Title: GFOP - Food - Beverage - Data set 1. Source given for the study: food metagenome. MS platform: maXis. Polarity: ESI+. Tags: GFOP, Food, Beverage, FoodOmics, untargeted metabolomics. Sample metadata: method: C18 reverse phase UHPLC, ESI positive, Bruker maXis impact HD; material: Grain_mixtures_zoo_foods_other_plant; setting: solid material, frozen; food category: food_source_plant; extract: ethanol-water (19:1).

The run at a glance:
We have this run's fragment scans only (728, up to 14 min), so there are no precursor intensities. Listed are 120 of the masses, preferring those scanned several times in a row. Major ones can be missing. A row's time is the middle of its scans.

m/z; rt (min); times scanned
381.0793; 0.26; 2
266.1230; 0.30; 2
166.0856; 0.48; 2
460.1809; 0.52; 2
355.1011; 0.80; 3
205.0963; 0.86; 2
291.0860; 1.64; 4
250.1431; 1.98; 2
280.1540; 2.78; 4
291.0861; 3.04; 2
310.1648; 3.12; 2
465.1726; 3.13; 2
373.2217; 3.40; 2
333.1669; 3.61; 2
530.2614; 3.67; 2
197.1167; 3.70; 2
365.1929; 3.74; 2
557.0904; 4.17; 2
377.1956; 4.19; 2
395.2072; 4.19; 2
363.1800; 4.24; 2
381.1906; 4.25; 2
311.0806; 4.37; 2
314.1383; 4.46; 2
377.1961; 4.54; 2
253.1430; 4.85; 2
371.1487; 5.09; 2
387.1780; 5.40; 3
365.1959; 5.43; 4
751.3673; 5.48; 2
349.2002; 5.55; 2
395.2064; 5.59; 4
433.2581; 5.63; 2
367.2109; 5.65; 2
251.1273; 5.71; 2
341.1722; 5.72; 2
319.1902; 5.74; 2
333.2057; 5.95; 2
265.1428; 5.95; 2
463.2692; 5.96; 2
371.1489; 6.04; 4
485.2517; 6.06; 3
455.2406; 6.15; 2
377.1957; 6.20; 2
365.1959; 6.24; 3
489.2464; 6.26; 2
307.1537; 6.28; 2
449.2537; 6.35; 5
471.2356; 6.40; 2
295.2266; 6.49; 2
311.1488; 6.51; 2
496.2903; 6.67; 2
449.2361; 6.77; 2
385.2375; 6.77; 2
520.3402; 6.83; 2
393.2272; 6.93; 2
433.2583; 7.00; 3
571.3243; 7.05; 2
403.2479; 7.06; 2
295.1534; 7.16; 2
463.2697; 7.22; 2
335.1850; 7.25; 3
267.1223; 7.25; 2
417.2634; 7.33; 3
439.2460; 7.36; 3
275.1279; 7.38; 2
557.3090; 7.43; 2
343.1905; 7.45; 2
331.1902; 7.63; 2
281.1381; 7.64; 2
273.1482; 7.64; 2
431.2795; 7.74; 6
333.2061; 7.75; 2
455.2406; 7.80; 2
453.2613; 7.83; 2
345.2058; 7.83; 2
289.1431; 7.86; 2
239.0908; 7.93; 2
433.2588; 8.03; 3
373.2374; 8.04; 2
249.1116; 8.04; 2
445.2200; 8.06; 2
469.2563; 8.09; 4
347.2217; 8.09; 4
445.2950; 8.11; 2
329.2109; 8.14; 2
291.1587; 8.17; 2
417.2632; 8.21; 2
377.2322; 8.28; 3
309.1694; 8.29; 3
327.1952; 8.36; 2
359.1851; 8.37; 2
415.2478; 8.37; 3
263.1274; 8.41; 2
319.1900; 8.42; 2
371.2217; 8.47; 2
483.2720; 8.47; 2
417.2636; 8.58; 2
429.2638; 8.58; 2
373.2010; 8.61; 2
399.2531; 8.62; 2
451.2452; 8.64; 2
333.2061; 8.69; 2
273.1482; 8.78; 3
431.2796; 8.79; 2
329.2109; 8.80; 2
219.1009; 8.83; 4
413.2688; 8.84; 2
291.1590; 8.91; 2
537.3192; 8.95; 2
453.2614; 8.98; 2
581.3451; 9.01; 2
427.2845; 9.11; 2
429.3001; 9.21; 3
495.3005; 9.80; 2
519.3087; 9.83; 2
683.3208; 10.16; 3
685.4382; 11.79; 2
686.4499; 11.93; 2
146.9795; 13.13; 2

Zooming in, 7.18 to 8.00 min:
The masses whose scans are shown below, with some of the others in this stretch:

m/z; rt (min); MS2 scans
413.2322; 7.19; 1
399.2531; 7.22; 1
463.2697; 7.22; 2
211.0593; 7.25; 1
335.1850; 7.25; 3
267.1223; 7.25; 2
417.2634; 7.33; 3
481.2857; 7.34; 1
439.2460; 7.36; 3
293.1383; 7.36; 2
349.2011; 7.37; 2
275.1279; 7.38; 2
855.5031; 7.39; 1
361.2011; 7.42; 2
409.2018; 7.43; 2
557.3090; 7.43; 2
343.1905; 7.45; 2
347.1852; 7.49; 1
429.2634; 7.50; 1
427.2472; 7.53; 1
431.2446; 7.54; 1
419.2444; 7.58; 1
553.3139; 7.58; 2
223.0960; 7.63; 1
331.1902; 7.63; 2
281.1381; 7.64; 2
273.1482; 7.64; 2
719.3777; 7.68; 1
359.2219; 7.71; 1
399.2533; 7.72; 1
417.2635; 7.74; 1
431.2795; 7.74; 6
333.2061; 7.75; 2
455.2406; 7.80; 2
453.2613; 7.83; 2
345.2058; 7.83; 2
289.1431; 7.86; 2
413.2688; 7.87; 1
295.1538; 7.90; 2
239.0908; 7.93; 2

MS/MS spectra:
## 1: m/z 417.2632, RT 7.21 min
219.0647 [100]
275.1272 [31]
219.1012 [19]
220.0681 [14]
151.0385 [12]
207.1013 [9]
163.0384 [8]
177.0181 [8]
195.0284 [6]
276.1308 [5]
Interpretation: Likely formula C25H36O5 ([M+H]+, ion C25H37O5+).
Fragment ions:
  275.1272 = C16H19O4+
  219.1012 = C13H15O3+
  219.0647 = C12H11O4+
  207.1013 = C12H15O3+
  195.0284 = C9H7O5+
  177.0181 = C9H5O4+
  163.0384 = C9H7O3+
  151.0385 = C8H7O3+

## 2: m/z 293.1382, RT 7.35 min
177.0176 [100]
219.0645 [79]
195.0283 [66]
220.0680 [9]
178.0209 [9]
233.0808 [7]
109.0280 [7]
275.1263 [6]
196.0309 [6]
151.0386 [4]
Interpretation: Likely formula C16H20O5 ([M+H]+, ion C16H21O5+). Likely class: Benzopyrans.
Fragment ions:
  275.1263 = C16H19O4+ (H2O lost)
  233.0808 = C13H13O4+ (C3H8O lost)
  219.0645 = C12H11O4+ (C4H10O lost)
  195.0283 = C9H7O5+ (C7H14 lost)
  177.0176 = C9H5O4+
  151.0386 = C8H7O3+
  109.0280 = C6H5O2+

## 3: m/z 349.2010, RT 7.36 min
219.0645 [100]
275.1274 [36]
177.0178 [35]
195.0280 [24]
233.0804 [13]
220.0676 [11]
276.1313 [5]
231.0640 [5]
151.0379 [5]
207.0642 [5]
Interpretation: Likely formula C20H28O5 ([M+H]+, ion C20H29O5+).
Structure candidates for C20H28O5 [M+H]+, most likely first:
  CC(C)=CCc1c(O)c(CC=C(C)C)c(O)c(C(=O)CC(C)O)c1O (in silico), p=0.09
  CC(C)=CCc1c(O)c2c(c(C(=O)C(C)C)c1O)OC(C(C)(C)O)C2, p=0.04
  none of these, p=0.87
Fragment ions:
  275.1274 = C16H19O4+ (C4H10O lost)
  233.0804 = C13H13O4+
  219.0645 = C12H11O4+
  207.0642 = C11H11O4+
  195.0280 = C9H7O5+
  177.0178 = C9H5O4+
  151.0379 = C8H7O3+

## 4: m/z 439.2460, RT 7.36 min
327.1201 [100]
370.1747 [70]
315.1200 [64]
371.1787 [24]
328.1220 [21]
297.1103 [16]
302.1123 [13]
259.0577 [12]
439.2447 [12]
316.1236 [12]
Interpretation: Comes out with scan 1, and together they fit one molecule, C25H36O5, as [M+H]+ there and [M+Na]+ here. So this ion is probably C25H36NaO5+.
Fragment ions:
  439.2447 = C25H36NaO5+ (precursor)
  327.1201 = C17H20NaO5+
  297.1103 = C16H18NaO4+

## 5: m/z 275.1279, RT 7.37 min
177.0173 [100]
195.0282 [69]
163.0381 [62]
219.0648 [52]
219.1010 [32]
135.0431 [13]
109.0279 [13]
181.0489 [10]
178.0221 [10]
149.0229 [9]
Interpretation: Appears at about the same time as scan 2, and the two masses fit one molecule, C16H20O5, as [M+H]+ there and [M+H-H2O]+ here. The ion is then C16H19O4+.
Fragment ions:
  219.1010 = C13H15O3+ (C3H4O lost)
  219.0648 = C12H11O4+ (C4H8 lost)
  181.0489 = C9H9O4+ (C7H10 lost)
  177.0173 = C9H5O4+ (C7H14 lost)
  163.0381 = C9H7O3+
  149.0229 = C8H5O3+
  135.0431 = C8H7O2+
  109.0279 = C6H5O2+

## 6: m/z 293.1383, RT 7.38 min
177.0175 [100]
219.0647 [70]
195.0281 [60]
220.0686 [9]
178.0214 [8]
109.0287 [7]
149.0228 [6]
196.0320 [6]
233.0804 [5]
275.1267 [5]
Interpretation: Ion formula C16H21O5+; adduct and structure open. Likely class: Benzopyrans.
Fragment ions:
  275.1267 = C16H19O4+ (H2O lost)
  233.0804 = C13H13O4+ (C3H8O lost)
  219.0647 = C12H11O4+ (C4H10O lost)
  195.0281 = C9H7O5+ (C7H14 lost)
  177.0175 = C9H5O4+
  149.0228 = C8H5O3+
  109.0287 = C6H5O2+

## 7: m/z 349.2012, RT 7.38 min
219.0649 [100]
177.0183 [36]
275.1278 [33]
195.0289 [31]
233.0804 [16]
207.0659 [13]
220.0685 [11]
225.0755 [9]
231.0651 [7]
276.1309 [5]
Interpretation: Likely formula C20H28O5 ([M+H]+, ion C20H29O5+).
Structure candidates for C20H28O5 [M+H]+, most likely first:
  CC(C)=CCc1c(O)c(CC=C(C)C)c(O)c(C(=O)CC(C)O)c1O (in silico), p=0.09
  CC(C)=CCc1c(O)c2c(c(C(=O)C(C)C)c1O)OC(C(C)(C)O)C2, p=0.04
  none of these, p=0.87
Fragment ions:
  275.1278 = C16H19O4+ (C4H10O lost)
  233.0804 = C13H13O4+
  225.0755 = C11H13O5+
  219.0649 = C12H11O4+
  207.0659 = C11H11O4+
  195.0289 = C9H7O5+
  177.0183 = C9H5O4+

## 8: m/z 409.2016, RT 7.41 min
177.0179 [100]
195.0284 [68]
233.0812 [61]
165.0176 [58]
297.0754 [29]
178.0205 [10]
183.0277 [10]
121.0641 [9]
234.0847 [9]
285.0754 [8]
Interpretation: Formula C25H28O5, ion [M+H]+. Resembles 6,8-Diprenylnaringenin (O=C1CC(c2ccc(O)cc2)Oc2c(CC=C(C)C)c(O)c(CC=C(C)C)c(O)c21) but not peak for peak; possibly an isomer. Compound class: Phenylpropanoids and polyketides / Flavonoids.
Fragment ions:
  297.0754 = C17H13O5+
  233.0812 = C13H13O4+
  195.0284 = C9H7O5+
  177.0179 = C9H5O4+
  165.0176 = C8H5O4+
  121.0641 = C8H9O+

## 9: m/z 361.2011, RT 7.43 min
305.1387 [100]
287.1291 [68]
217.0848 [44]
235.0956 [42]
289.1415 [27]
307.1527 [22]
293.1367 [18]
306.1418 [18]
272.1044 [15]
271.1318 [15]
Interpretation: Ion formula C21H29O5+; adduct and structure open.
Fragment ions:
  307.1527 = C17H23O5+ (C4H6 lost)
  305.1387 = C17H21O5+ (C4H8 lost)
  293.1367 = C16H21O5+ (C5H8 lost)
  289.1415 = C17H21O4+ (C4H8O lost)
  271.1318 = C17H19O3+ (C4H10O2 lost)
  235.0956 = C13H15O4+
  217.0848 = C13H13O3+

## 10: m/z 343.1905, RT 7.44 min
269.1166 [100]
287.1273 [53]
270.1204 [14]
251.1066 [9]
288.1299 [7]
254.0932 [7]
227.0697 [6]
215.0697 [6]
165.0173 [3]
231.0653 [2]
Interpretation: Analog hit: 5,7-dihydroxy-4-(1-hydroxypropyl)-6-(3-methylbut-2-en-1-yl)-8-(3-methylbutanoyl)-2H-chromen-2-one | CCC(O)c1cc(=O)oc2c(C(=O)CC(C)C)c(O)c(CC=C(C)C)c(O)c12 | [M+H-H2O]+ | delta -27.9949 | -CO. Ion formula C21H27O4+. The formula is firmer than the structure.
Fragment ions:
  287.1273 = C17H19O4+ (C4H8 lost)
  269.1166 = C17H17O3+ (C4H10O lost)
  231.0653 = C13H11O4+
  227.0697 = C14H11O3+
  215.0697 = C13H11O3+

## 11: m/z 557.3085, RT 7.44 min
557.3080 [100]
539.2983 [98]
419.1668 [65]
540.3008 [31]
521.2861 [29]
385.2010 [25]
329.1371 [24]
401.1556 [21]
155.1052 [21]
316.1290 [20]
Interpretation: Precursor loses H2O to 539.2983, 2 H2O to 521.2861. Formula candidates: C30H46NaO8+ 0.37; C31H42N4NaO4+ 0.13.

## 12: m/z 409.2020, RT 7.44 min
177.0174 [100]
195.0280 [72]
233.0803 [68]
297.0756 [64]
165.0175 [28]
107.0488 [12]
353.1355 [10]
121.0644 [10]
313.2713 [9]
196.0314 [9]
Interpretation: Tentative: 6,8-Diprenylnaringenin (C25H28O5, [M+H]+), CC(C)=CCc1c(O)c(CC=C(C)C)c2c(c1O)C(=O)CC(c1ccc(O)cc1)O2, or a close isomer. Compound class: Phenylpropanoids and polyketides / Flavonoids.
Fragment ions:
  297.0756 = C17H13O5+
  233.0803 = C13H13O4+
  195.0280 = C9H7O5+
  177.0174 = C9H5O4+
  165.0175 = C8H5O4+
  121.0644 = C8H9O+
  107.0488 = C7H7O+

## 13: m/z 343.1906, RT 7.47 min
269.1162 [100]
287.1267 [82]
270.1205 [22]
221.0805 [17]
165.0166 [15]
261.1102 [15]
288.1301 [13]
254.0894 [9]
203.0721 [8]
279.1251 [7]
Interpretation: Ion formula C21H27O4+; adduct and structure open.
Fragment ions:
  287.1267 = C17H19O4+ (C4H8 lost)
  269.1162 = C17H17O3+ (C4H10O lost)
  261.1102 = C15H17O4+ (C6H10 lost)
  221.0805 = C12H13O4+
  165.0166 = C8H5O4+

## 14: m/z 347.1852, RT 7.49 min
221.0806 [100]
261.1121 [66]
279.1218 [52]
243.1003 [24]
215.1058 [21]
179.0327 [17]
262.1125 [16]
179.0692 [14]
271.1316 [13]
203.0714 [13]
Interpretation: Likely formula C20H26O5 ([M+H]+, ion C20H27O5+).
Fragment ions:
  279.1218 = C15H19O5+ (C5H8 lost)
  271.1316 = C17H19O3+ (C3H8O2 lost)
  261.1121 = C15H17O4+ (C5H10O lost)
  243.1003 = C15H15O3+
  221.0806 = C12H13O4+
  215.1058 = C14H15O2+
  179.0692 = C10H11O3+
  179.0327 = C9H7O4+

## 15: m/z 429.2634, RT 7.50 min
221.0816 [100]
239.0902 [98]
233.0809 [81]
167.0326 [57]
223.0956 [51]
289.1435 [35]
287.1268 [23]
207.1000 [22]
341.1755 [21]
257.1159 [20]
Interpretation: Formula candidates: C26H37O5+ 0.73. Assuming C26H37O5+: peaks explained: 341.1755 C21H25O4+, 289.1435 C17H21O4+, 287.1268 C17H19O4+, 257.1159 C16H17O3+, 239.0902 C12H15O5+, 233.0809 C13H13O4+, 223.0956 C12H15O4+, 221.0816 C12H13O4+, 207.1000 C12H15O3+, 167.0326 C8H7O4+.

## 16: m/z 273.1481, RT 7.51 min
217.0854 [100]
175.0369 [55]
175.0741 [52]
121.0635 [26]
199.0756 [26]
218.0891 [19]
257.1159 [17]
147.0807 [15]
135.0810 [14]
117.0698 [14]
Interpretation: Ion formula C17H21O3+; adduct and structure open.
Fragment ions:
  257.1159 = C16H17O3+ (CH4 lost)
  217.0854 = C13H13O3+ (C4H8 lost)
  199.0756 = C13H11O2+ (C4H10O lost)
  175.0741 = C11H11O2+ (C6H10O lost)
  175.0369 = C10H7O3+ (C7H14 lost)
  147.0807 = C10H11O+
  135.0810 = C9H11O+
  121.0635 = C8H9O+
  117.0698 = C9H9+

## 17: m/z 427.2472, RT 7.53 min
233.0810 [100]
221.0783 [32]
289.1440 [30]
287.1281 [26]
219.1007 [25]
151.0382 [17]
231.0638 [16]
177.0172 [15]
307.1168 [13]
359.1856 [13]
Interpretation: Tentative composition C26H35O5+.
Fragment ions:
  359.1856 = C21H27O5+ (C5H8 lost)
  289.1440 = C17H21O4+
  287.1281 = C17H19O4+
  233.0810 = C13H13O4+
  231.0638 = C13H11O4+
  221.0783 = C12H13O4+
  219.1007 = C13H15O3+
  177.0172 = C9H5O4+
  151.0382 = C8H7O3+

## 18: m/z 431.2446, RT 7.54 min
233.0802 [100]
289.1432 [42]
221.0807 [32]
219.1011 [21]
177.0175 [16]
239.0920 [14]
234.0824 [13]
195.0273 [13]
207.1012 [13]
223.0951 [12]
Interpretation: Formula candidates: C25H35O6+ 0.21.

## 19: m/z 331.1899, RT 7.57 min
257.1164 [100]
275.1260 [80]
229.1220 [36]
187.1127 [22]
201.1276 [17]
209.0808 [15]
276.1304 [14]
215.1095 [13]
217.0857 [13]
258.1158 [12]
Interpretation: Likely formula C20H26O4 ([M+H]+, ion C20H27O4+).
Fragment ions:
  275.1260 = C16H19O4+ (C4H8 lost)
  257.1164 = C16H17O3+ (C4H10O lost)
  229.1220 = C15H17O2+
  217.0857 = C13H13O3+
  209.0808 = C11H13O4+
  201.1276 = C14H17O+

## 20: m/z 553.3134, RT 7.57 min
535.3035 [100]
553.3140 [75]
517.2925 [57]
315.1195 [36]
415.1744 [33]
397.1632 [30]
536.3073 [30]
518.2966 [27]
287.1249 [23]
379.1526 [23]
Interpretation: Tentative composition C33H45O7+.
Fragment ions:
  553.3140 = C33H45O7+ (precursor)
  535.3035 = C33H43O6+ (H2O lost)
  517.2925 = C33H41O5+ (2 H2O lost)
  415.1744 = C23H27O7+
  397.1632 = C23H25O6+
  379.1526 = C23H23O5+
  315.1195 = C18H19O5+
  287.1249 = C17H19O4+

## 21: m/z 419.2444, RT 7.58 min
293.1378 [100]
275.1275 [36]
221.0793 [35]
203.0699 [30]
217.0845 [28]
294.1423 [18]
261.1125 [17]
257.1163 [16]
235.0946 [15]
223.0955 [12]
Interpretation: Formula candidates: C24H35O6+ 0.35.

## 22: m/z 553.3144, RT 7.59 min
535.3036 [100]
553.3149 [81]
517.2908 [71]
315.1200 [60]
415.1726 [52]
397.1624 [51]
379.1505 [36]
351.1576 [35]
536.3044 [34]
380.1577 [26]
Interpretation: Tentative composition C33H45O7+.
Fragment ions:
  553.3149 = C33H45O7+ (precursor)
  535.3036 = C33H43O6+ (H2O lost)
  517.2908 = C33H41O5+ (2 H2O lost)
  415.1726 = C23H27O7+
  397.1624 = C23H25O6+
  379.1505 = C23H23O5+
  351.1576 = C22H23O4+
  315.1200 = C18H19O5+

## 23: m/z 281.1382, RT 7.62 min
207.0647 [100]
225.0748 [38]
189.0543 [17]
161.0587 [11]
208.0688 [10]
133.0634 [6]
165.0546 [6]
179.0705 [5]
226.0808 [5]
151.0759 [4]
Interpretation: Likely formula C15H20O5 ([M+H]+, ion C15H21O5+).
Fragment ions:
  225.0748 = C11H13O5+ (C4H8 lost)
  207.0647 = C11H11O4+ (C4H10O lost)
  179.0705 = C10H11O3+
  165.0546 = C9H9O3+
  161.0587 = C10H9O2+
  133.0634 = C9H9O+

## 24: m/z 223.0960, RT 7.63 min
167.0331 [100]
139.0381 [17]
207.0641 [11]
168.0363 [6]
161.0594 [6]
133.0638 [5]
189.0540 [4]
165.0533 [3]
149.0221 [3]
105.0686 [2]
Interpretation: Likely formula C12H14O4 ([M+H]+, ion C12H15O4+).
Fragment ions:
  207.0641 = C11H11O4+ (CH4 lost)
  167.0331 = C8H7O4+ (C4H8 lost)
  161.0594 = C10H9O2+ (C2H6O2 lost)
  139.0381 = C7H7O3+ (C5H8O lost)
  133.0638 = C9H9O+ (C3H6O3 lost)

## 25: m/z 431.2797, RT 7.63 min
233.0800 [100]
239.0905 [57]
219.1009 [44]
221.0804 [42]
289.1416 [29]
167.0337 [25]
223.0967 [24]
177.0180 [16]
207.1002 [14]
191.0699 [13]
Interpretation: Likely formula C26H38O5 ([M+H]+, ion C26H39O5+). A better scan would help confirm this.
Fragment ions:
  289.1416 = C17H21O4+
  239.0905 = C12H15O5+
  233.0800 = C13H13O4+
  223.0967 = C12H15O4+
  221.0804 = C12H13O4+
  219.1009 = C13H15O3+
  207.1002 = C12H15O3+
  191.0699 = C11H11O3+
  177.0180 = C9H5O4+
  167.0337 = C8H7O4+

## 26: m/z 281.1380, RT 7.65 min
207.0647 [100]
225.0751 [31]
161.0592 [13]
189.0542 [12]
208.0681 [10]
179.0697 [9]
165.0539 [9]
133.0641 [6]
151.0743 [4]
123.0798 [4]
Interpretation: Likely formula C15H20O5 ([M+H]+, ion C15H21O5+).
Fragment ions:
  225.0751 = C11H13O5+ (C4H8 lost)
  207.0647 = C11H11O4+ (C4H10O lost)
  179.0697 = C10H11O3+
  165.0539 = C9H9O3+
  161.0592 = C10H9O2+
  151.0743 = C9H11O2+
  133.0641 = C9H9O+

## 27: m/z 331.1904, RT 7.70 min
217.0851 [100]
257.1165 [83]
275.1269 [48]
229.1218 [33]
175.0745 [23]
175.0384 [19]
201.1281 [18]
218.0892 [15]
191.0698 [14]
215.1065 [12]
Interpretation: Likely formula C20H26O4 ([M+H]+, ion C20H27O4+).
Fragment ions:
  275.1269 = C16H19O4+ (C4H8 lost)
  257.1165 = C16H17O3+ (C4H10O lost)
  229.1218 = C15H17O2+
  217.0851 = C13H13O3+
  215.1065 = C14H15O2+
  201.1281 = C14H17O+
  191.0698 = C11H11O3+
  175.0745 = C11H11O2+
  175.0384 = C10H7O3+

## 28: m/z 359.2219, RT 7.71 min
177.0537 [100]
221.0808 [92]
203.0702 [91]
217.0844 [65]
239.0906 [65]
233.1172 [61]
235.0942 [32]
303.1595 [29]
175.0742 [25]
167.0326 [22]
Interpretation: Likely formula C22H30O4 ([M+H]+, ion C22H31O4+).
Fragment ions:
  303.1595 = C18H23O4+ (C4H8 lost)
  235.0942 = C13H15O4+
  233.1172 = C14H17O3+
  221.0808 = C12H13O4+
  217.0844 = C13H13O3+
  203.0702 = C12H11O3+
  177.0537 = C10H9O3+
  175.0742 = C11H11O2+
  167.0326 = C8H7O4+

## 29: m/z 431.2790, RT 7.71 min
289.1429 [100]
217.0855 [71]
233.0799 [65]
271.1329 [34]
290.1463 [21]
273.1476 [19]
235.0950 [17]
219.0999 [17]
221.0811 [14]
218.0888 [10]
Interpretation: Likely formula C26H38O5 ([M+H]+, ion C26H39O5+).
Fragment ions:
  289.1429 = C17H21O4+
  273.1476 = C17H21O3+
  271.1329 = C17H19O3+
  235.0950 = C13H15O4+
  233.0799 = C13H13O4+
  221.0811 = C12H13O4+
  219.0999 = C13H15O3+
  217.0855 = C13H13O3+

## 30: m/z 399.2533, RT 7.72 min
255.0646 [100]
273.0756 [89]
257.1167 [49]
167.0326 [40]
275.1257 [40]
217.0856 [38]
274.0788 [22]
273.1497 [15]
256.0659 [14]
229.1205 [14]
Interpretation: Tentative composition C25H35O4+. Much of the strong signal is not assigned to this ion.

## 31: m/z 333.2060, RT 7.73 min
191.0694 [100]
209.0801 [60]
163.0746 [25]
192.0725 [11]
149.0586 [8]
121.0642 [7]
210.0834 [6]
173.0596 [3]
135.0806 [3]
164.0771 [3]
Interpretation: Likely formula C20H28O4 ([M+H]+, ion C20H29O4+).
Structure candidates for C20H28O4 [M+H]+, most likely first:
  CC(C)=CCC1Cc2c(cc(O)c(C(=O)C(C)C)c2O)OC1(C)C, p=0.18
  CCCc1cc(O)c(CC=C(C)CCC=C(C)C)c(O)c1C(=O)O, p=0.04
  CC(C)=CCCC(C)=CCc1c(O)cc(O)c(C(=O)C(C)C)c1O, p=0.03
  none of these, p=0.75
Fragment ions:
  209.0801 = C11H13O4+
  191.0694 = C11H11O3+
  163.0746 = C10H11O2+
  149.0586 = C9H9O2+
  121.0642 = C8H9O+

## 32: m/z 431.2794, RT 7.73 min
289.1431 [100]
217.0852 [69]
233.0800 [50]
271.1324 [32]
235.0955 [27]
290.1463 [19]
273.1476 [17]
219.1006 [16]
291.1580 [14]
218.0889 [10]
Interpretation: Likely formula C26H38O5 ([M+H]+, ion C26H39O5+).
Fragment ions:
  291.1580 = C17H23O4+
  289.1431 = C17H21O4+
  273.1476 = C17H21O3+
  271.1324 = C17H19O3+
  235.0955 = C13H15O4+
  233.0800 = C13H13O4+
  219.1006 = C13H15O3+
  217.0852 = C13H13O3+

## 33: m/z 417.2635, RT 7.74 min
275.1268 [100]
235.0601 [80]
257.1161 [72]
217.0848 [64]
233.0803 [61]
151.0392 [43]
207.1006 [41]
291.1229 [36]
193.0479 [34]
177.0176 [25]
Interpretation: Likely formula C25H36O5 ([M+H]+, ion C25H37O5+).
Structure candidates for C25H36O5 [M+H]+, most likely first:
  Colupox a, CC(C)=CCC1(CC=C(C)C)C(=O)C(C(=O)C(C)C)=C2OC(C(C)(C)O)CC2=C1O, p=0.22
  Garcinielliptone HD, CC(C)=CCC1(CC=C(C)C)C(=O)C2=C(OC(C(C)(C)O)C2)C(=C(O)C(C)C)C1=O, p=0.18
  CC(C)=CCC1(CC=C(C)C)C(=O)C2=C(OC(C(C)(C)O)C2)C(C(=O)C(C)C)=C1O, p=0.10
  none of these, p=0.50
Fragment ions:
  291.1229 = C16H19O5+
  275.1268 = C16H19O4+
  257.1161 = C16H17O3+
  235.0601 = C12H11O5+
  233.0803 = C13H13O4+
  217.0848 = C13H13O3+
  207.1006 = C12H15O3+
  193.0479 = C10H9O4+
  177.0176 = C9H5O4+
  151.0392 = C8H7O3+

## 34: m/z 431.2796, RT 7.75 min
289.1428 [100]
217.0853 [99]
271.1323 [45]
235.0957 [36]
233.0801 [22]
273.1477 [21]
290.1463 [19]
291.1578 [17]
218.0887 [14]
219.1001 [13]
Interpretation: Likely formula C26H38O5 ([M+H]+, ion C26H39O5+).
Fragment ions:
  291.1578 = C17H23O4+
  289.1428 = C17H21O4+
  273.1477 = C17H21O3+
  271.1323 = C17H19O3+
  235.0957 = C13H15O4+
  233.0801 = C13H13O4+
  219.1001 = C13H15O3+
  217.0853 = C13H13O3+

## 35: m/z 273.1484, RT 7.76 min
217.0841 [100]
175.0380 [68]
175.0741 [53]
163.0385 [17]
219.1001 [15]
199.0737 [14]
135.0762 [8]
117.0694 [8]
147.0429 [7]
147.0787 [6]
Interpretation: Ion formula C17H21O3+; adduct and structure open.
Fragment ions:
  219.1001 = C13H15O3+ (C4H6 lost)
  217.0841 = C13H13O3+ (C4H8 lost)
  199.0737 = C13H11O2+ (C4H10O lost)
  175.0741 = C11H11O2+ (C6H10O lost)
  175.0380 = C10H7O3+ (C7H14 lost)
  163.0385 = C9H7O3+
  147.0787 = C10H11O+
  147.0429 = C9H7O2+
  117.0694 = C9H9+

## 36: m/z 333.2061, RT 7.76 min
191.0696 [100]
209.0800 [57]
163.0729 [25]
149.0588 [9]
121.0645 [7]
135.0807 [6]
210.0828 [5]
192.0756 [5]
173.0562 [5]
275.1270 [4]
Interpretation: Likely formula C20H28O4 ([M+H]+, ion C20H29O4+).
Structure candidates for C20H28O4 [M+H]+, most likely first:
  CC(C)=CCC1Cc2c(cc(O)c(C(=O)C(C)C)c2O)OC1(C)C, p=0.18
  CCCc1cc(O)c(CC=C(C)CCC=C(C)C)c(O)c1C(=O)O, p=0.04
  CC(C)=CCCC(C)=CCc1c(O)cc(O)c(C(=O)C(C)C)c1O, p=0.03
  none of these, p=0.75
Fragment ions:
  209.0800 = C11H13O4+
  191.0696 = C11H11O3+
  149.0588 = C9H9O2+
  135.0807 = C9H11O+
  121.0645 = C8H9O+

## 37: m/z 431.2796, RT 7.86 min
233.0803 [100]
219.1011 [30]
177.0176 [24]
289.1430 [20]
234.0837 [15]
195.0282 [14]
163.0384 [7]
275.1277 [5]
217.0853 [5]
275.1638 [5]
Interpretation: Likely formula C26H38O5 ([M+H]+, ion C26H39O5+). A better scan would help confirm this.
Structure candidates for C26H38O5 [M+H]+, most likely first:
  Lupulone C, CC(C)=CCC1(CC=C(C)C)C(=O)C(C(=O)CC(C)C)=C2OC(C(C)(C)O)CC2=C1O, p=0.28
  CCC(C)C(=O)C1=C(O)C(CC=C(C)C)=C2OC(C(C)(C)O)CC2(CC=C(C)C)C1=O (in silico), p=0.06
  CCC(C)C(=O)C1=C2OC(C(C)(C)O)CC2=C(O)C(CC=C(C)C)(CC=C(C)C)C1=O, p=0.05
  none of these, p=0.61
Fragment ions:
  289.1430 = C17H21O4+
  275.1638 = C17H23O3+
  275.1277 = C16H19O4+
  233.0803 = C13H13O4+
  219.1011 = C13H15O3+
  217.0853 = C13H13O3+
  195.0282 = C9H7O5+
  177.0176 = C9H5O4+
  163.0384 = C9H7O3+

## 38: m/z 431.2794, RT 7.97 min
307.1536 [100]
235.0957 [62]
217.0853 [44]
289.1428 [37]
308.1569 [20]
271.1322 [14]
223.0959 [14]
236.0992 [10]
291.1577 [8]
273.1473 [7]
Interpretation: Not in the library, but it fragments like a known compound (CCC(C)C(=O)C1C(=O)C(C)=C2OC(C(C)(O)CCC=C(C)C)CC2(CC=C(C)C)C1=O) offset by -14.0157 = -CH2. Formula C26H38O5, [M+H]+. Treat the relationship as a lead only.
Fragment ions:
  307.1536 = C17H23O5+
  289.1428 = C17H21O4+
  273.1473 = C17H21O3+
  235.0957 = C13H15O4+
  223.0959 = C12H15O4+
  217.0853 = C13H13O3+

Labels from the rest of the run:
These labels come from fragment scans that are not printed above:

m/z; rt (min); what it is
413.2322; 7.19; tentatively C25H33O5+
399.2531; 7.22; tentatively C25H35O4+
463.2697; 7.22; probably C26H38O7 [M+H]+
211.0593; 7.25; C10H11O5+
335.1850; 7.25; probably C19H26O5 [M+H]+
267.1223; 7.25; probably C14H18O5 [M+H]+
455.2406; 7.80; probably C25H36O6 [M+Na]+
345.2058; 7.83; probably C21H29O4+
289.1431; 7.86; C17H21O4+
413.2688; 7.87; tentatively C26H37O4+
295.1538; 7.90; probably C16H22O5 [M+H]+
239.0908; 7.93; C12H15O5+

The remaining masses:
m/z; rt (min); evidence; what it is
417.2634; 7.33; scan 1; probably C25H36O5 [M+H]+
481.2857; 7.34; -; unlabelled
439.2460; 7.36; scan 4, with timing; probably [M+Na]+ of the molecule that gives 417.2634 (C25H36O5)
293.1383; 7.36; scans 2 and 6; probably C16H20O5 [M+H]+
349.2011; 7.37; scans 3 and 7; probably C20H28O5 [M+H]+
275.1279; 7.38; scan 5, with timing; probably [M+H-H2O]+ of the molecule that gives 293.1383 (C16H20O5)
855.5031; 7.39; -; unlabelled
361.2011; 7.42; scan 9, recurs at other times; C21H29O5+ (perhaps background, or a peak's tail)
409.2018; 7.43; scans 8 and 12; tentatively 6,8-Diprenylnaringenin or an isomer, C25H28O5 [M+H]+
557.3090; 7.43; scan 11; unlabelled
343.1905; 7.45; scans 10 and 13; C21H27O4+
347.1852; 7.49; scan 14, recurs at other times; probably C20H26O5 [M+H]+ (perhaps background, or a peak's tail)
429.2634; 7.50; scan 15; unlabelled
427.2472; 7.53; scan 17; tentatively C26H35O5+
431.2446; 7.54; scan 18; unlabelled
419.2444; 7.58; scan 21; unlabelled
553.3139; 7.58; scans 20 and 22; tentatively C33H45O7+
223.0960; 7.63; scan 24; probably C12H14O4 [M+H]+
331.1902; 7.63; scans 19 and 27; probably C20H26O4 [M+H]+
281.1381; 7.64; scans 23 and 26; probably C15H20O5 [M+H]+
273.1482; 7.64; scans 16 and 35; C17H21O3+
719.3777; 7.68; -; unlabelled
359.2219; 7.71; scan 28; probably C22H30O4 [M+H]+
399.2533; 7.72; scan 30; tentatively C25H35O4+ (the spectrum may be mixed)
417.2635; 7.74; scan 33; probably C25H36O5 [M+H]+
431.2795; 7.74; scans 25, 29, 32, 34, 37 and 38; probably C26H38O5 [M+H]+
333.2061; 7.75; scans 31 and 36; probably C20H28O4 [M+H]+
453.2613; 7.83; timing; probably [M+Na]+ of the molecule that gives 431.2795 (C26H38O5)

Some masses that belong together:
- At 7.33 min, 2 masses probably come from one molecule, C25H36O5: 417.2634 [M+H]+ and 439.2460 [M+Na]+.
- At 7.36 min, 2 masses probably come from one molecule, C16H20O5: 293.1383 [M+H]+ and 275.1279 [M+H-H2O]+.
- At 7.74 min, 2 masses probably come from one molecule, C26H38O5: 431.2795 [M+H]+ and 453.2613 [M+Na]+.